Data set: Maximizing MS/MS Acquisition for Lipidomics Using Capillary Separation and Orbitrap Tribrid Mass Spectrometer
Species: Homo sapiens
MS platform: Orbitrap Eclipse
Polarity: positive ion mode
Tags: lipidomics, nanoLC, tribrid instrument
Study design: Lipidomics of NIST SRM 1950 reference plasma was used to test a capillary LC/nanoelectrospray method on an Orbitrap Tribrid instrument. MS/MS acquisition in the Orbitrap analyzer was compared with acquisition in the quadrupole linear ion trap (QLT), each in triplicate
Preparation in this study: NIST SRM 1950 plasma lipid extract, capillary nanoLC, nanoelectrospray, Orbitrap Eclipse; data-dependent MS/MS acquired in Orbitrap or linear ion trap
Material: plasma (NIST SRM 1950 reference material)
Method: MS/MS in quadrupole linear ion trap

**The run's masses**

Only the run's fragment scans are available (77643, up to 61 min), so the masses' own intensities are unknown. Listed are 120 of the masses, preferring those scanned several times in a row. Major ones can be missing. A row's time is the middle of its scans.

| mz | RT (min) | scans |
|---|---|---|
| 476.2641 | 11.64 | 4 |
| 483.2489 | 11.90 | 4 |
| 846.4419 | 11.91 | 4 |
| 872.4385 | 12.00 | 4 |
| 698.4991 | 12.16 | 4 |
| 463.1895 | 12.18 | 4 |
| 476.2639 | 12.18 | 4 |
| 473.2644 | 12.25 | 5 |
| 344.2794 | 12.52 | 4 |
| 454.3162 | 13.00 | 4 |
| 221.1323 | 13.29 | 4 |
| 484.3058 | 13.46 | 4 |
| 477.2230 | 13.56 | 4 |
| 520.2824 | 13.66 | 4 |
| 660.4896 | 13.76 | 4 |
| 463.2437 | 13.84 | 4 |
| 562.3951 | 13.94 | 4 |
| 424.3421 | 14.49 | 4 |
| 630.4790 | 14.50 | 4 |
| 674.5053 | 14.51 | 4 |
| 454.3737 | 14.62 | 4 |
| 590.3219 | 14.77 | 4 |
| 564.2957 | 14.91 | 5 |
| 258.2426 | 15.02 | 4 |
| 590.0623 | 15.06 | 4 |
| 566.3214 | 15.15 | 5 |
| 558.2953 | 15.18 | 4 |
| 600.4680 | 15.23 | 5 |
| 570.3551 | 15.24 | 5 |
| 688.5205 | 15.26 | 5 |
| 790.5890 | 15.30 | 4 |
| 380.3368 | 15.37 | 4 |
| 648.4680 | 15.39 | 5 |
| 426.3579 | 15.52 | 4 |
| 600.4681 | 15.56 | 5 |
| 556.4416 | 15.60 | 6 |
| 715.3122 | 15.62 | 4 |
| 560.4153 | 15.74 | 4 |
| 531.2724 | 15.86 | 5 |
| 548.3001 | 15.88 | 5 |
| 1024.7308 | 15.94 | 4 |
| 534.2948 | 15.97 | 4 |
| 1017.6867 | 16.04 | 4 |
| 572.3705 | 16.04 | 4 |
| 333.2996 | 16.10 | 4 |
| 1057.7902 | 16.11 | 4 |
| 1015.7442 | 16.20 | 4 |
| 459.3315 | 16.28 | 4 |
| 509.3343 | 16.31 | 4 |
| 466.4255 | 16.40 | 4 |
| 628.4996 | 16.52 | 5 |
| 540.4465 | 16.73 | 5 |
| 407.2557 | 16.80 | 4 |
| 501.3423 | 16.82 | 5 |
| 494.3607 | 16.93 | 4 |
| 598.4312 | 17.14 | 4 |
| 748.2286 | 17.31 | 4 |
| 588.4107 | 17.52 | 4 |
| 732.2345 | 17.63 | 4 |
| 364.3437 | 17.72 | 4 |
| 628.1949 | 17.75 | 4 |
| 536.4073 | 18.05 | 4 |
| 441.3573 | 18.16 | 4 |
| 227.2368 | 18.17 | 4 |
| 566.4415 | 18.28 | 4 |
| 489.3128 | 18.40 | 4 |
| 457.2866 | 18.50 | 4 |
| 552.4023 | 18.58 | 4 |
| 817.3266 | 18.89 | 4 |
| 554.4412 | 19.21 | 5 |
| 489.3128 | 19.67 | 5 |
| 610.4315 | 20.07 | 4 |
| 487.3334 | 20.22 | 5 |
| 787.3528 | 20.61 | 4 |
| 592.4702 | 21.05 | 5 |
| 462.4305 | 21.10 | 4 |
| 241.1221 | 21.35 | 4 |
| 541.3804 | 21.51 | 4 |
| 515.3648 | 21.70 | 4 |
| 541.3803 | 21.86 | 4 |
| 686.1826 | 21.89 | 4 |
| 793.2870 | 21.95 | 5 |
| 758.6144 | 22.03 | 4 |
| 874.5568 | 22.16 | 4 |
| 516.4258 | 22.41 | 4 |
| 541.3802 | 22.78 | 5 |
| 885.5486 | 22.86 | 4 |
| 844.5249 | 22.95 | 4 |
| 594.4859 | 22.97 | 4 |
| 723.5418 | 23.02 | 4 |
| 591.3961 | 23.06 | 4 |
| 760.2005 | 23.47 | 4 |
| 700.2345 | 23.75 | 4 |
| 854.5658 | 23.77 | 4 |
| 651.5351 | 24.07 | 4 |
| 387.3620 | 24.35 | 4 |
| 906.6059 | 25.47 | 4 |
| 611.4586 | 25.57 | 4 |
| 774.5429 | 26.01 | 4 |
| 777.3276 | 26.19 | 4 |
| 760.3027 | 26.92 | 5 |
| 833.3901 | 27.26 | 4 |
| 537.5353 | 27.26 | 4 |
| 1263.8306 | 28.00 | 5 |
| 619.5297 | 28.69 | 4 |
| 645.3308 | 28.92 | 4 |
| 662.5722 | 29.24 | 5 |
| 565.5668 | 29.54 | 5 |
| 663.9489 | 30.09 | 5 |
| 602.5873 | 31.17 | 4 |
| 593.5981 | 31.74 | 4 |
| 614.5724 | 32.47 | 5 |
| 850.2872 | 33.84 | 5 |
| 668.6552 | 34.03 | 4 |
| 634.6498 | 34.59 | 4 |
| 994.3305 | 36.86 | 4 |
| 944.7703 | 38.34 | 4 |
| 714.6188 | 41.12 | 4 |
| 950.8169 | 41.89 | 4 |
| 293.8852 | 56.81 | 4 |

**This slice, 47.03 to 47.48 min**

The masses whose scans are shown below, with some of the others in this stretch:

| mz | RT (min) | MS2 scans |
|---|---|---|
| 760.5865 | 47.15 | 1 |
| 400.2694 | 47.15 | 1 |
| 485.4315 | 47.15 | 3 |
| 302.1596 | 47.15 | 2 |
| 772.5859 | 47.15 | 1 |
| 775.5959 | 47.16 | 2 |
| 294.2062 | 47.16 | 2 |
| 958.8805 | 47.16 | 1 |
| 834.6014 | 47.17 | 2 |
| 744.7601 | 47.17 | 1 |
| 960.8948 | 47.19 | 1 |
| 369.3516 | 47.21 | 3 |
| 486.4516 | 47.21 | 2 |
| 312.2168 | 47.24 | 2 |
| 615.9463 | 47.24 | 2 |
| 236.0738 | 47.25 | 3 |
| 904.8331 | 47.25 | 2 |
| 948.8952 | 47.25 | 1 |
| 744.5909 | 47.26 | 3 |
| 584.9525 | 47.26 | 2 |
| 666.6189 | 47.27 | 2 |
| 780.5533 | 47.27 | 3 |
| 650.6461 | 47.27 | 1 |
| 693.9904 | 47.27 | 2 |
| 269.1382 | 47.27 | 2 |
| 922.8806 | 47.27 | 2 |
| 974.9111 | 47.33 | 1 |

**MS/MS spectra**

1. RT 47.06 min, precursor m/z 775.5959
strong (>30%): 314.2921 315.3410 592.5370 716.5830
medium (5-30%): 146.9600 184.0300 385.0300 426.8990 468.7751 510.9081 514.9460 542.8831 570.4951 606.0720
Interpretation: Best ion formula, uncertain: C42H84N2O8P+.

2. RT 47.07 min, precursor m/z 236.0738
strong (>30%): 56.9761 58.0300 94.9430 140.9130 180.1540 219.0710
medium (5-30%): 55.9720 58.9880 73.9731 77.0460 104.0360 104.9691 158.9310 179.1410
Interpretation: Best ion formula, uncertain: C12H14NO2S+.

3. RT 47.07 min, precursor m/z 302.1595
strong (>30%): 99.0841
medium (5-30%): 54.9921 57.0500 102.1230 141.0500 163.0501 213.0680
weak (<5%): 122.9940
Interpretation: Composition C14H24NO6+; not identified further. This scan alone may not settle the call. Much of the strong signal is not assigned to this ion.

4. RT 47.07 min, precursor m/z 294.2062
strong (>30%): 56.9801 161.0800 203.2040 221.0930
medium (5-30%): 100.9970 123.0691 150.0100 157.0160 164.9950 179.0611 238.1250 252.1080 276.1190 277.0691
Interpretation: Best ion formula, uncertain: C17H28NO3+. Much of the strong signal is not assigned to this ion.

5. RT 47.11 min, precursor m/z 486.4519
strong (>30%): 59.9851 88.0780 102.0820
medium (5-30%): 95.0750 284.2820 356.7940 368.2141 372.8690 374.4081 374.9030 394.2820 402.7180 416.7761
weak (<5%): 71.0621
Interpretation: Best ion formula, uncertain: C29H60NO4+.

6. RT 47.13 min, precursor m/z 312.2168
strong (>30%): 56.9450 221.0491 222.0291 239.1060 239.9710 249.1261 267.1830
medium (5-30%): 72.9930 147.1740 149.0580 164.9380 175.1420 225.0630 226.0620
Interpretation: Best ion formula, uncertain: C17H30NO4+. Much of the strong signal is not assigned to this ion.

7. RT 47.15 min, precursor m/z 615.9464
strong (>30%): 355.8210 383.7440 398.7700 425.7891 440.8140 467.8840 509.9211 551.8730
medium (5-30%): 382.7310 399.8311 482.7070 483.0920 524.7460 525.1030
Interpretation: Likely inorganic or metal-containing ion. Confidence 0.65.

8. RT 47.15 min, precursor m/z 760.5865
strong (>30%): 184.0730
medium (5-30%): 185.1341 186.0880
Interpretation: [M+H]+ of PC 34:1, C42H82NO8P (rule-based lipid annotation).
Annotated peaks:
  m/z 184.0730 C5H15NO4P+
  m/z 186.0880 C5H17NO4P+

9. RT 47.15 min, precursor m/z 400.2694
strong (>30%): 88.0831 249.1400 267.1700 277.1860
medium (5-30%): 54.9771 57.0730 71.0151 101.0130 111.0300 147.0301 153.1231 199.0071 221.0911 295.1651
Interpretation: Best ion formula, uncertain: C21H38NO6+. This scan alone may not settle the call. Much of the strong signal is not assigned to this ion.

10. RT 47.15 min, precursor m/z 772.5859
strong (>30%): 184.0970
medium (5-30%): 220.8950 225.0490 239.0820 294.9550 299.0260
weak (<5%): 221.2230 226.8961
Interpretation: A weak lead: PE 38:2, C43H82NO8P, [M+H]+. Confidence 0.57.
Annotated peaks:
  m/z 184.0970 C9H14NO3+
  m/z 239.0820 C12H16O3P+

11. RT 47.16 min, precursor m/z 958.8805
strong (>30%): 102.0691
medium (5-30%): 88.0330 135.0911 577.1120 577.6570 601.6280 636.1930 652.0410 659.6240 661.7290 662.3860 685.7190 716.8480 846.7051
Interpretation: Best ion formula, uncertain: C61H116NO6+. Much of the strong signal is not assigned to this ion.

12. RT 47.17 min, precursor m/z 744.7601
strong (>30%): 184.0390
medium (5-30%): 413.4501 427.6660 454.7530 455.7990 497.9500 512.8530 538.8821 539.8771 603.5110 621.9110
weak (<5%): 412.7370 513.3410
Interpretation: Best ion formula, uncertain: C50H98NO2+.

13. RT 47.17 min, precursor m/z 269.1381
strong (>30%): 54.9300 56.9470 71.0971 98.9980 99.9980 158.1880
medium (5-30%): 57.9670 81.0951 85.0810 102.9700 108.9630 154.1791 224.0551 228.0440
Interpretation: No confident match or formula.

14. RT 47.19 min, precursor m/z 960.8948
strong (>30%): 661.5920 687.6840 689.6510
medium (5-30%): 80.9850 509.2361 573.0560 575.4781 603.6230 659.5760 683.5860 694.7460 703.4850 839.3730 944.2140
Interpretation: Best ion formula, uncertain: C61H118NO6+. Much of the strong signal is not assigned to this ion.

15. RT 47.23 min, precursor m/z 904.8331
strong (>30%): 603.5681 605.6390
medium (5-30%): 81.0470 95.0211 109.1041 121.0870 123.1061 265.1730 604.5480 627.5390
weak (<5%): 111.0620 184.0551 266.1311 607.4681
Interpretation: Best ion formula, uncertain: C57H110NO6+.

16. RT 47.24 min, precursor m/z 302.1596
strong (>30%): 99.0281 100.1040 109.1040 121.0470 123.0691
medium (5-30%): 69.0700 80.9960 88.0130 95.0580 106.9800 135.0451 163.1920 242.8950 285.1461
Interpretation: Composition C14H24NO6+; not identified further. This scan alone may not settle the call. Much of the strong signal is not assigned to this ion.

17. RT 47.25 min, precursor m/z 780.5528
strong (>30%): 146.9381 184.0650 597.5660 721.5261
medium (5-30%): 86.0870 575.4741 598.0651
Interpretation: A weak lead: PC 36:5, C44H79NO8P, [M]+. Confidence 0.52.

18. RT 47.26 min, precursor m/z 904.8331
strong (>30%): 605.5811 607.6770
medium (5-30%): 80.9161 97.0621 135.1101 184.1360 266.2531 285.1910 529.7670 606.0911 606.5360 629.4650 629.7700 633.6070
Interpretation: Best ion formula, uncertain: C57H110NO6+.

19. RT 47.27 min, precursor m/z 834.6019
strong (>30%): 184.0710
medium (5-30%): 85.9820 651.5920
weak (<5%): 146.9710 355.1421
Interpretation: Best ion formula, uncertain: C48H85NO8P+.

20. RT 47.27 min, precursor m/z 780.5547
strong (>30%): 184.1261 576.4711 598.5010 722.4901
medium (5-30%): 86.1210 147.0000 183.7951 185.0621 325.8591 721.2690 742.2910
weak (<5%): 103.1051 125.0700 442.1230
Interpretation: Best ion formula, uncertain: C44H79NO8P+.

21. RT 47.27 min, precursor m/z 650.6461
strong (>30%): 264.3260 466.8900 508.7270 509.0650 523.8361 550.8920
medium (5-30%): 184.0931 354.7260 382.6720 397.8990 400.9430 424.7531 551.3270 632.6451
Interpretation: Likely inorganic or metal-containing ion. Confidence 0.65.

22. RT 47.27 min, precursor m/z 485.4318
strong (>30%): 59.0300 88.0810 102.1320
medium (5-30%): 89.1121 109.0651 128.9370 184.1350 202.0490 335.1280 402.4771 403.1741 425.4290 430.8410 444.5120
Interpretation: Best ion formula, uncertain: C28H57N2O4+. Another ion of the same compound would help confirm this. Much of the strong signal is not assigned to this ion.

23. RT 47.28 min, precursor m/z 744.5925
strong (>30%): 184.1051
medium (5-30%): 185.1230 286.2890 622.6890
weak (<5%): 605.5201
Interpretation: Best ion formula, uncertain: C42H83NO7P+. This scan alone may not settle the call. Much of the strong signal is not assigned to this ion.

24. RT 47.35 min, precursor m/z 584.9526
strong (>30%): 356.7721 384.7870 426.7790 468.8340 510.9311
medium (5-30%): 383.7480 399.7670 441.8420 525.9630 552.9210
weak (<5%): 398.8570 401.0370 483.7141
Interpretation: Likely inorganic or metal-containing ion. Confidence 0.65.

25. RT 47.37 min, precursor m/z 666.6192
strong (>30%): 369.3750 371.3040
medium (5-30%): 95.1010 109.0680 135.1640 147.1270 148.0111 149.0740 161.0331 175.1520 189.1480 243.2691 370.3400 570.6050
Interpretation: Best ion formula, uncertain: C45H80NO2+. This scan alone may not settle the call.

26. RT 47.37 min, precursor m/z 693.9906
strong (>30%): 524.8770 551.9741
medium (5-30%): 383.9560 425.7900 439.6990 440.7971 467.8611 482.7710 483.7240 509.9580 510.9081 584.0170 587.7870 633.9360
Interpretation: Likely inorganic or metal-containing ion. Confidence 0.65.

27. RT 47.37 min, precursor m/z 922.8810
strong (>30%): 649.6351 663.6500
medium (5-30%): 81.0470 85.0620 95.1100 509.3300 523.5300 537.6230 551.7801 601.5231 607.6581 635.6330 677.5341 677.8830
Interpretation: Best ion formula, uncertain: C58H116NO6+. Confidence 0.74. Likely class: Glycerolipids.
Annotated peaks:
  m/z 635.6330 C42H83O3+

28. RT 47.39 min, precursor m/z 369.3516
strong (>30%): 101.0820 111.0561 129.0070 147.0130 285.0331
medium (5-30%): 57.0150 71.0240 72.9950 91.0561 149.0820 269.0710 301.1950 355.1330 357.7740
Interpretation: Best ion formula, uncertain: C27H45+. Possibly formed in the source. Much of the strong signal is not assigned to this ion.

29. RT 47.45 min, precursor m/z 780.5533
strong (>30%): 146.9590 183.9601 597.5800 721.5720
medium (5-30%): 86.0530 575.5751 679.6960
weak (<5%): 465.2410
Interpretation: Best ion formula, uncertain: C42H80NNaO8P+. Another ion of the same compound would help confirm this.

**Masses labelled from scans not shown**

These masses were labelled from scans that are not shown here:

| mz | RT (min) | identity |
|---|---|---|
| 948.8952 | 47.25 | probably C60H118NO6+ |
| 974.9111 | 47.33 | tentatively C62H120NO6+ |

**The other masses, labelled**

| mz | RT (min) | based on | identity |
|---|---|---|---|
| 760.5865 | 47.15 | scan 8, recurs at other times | PC 34:1, C42H82NO8P [M+H]+ (perhaps background, or a peak's tail) |
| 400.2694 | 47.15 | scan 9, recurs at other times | tentatively C21H38NO6+ (the spectrum may be mixed) (perhaps background, or a peak's tail) |
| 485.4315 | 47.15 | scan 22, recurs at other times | tentatively C28H57N2O4+ (the spectrum may be mixed) (perhaps background, or a peak's tail) |
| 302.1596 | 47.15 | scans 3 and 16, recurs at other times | probably C14H24NO6+ (the spectrum may be mixed) (perhaps background, or a peak's tail) |
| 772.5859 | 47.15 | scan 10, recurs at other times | tentatively PE 38:2, C43H82NO8P [M+H]+ (perhaps background, or a peak's tail) |
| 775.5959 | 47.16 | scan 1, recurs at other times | tentatively C42H84N2O8P+ (perhaps background, or a peak's tail) |
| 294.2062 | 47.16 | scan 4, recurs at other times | tentatively C17H28NO3+ (the spectrum may be mixed) (perhaps background, or a peak's tail) |
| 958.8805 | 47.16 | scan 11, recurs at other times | tentatively C61H116NO6+ (the spectrum may be mixed) (perhaps background, or a peak's tail) |
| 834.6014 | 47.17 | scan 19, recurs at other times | tentatively C48H85NO8P+ (perhaps background, or a peak's tail) |
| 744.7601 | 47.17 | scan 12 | tentatively C50H98NO2+ |
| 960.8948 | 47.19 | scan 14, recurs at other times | tentatively C61H118NO6+ (the spectrum may be mixed) (perhaps background, or a peak's tail) |
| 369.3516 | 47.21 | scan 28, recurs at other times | tentatively C27H45+ (the spectrum may be mixed) (perhaps background, or a peak's tail) |
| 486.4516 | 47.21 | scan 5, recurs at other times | tentatively C29H60NO4+ (perhaps background, or a peak's tail) |
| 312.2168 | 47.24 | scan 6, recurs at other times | tentatively C17H30NO4+ (the spectrum may be mixed) (perhaps background, or a peak's tail) |
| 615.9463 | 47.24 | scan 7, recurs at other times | probably an inorganic or metal-containing ion (perhaps background, or a peak's tail) |
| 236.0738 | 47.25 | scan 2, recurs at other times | tentatively C12H14NO2S+ (perhaps background, or a peak's tail) |
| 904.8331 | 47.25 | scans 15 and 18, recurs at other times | tentatively C57H110NO6+ (perhaps background, or a peak's tail) |
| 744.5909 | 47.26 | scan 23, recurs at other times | tentatively C42H83NO7P+ (the spectrum may be mixed) (perhaps background, or a peak's tail) |
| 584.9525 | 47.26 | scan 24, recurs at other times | probably an inorganic or metal-containing ion (perhaps background, or a peak's tail) |
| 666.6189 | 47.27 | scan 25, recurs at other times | tentatively C45H80NO2+ (perhaps background, or a peak's tail) |
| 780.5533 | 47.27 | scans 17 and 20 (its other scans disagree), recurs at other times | tentatively PC 36:5, C44H79NO8P [M]+ (perhaps background, or a peak's tail) |
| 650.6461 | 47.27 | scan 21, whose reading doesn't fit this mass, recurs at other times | not assigned (perhaps background, or a peak's tail) |
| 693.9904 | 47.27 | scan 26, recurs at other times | probably an inorganic or metal-containing ion (perhaps background, or a peak's tail) |
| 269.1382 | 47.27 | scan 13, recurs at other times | not assigned (perhaps background, or a peak's tail) |
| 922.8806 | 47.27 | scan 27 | tentatively C58H116NO6+ |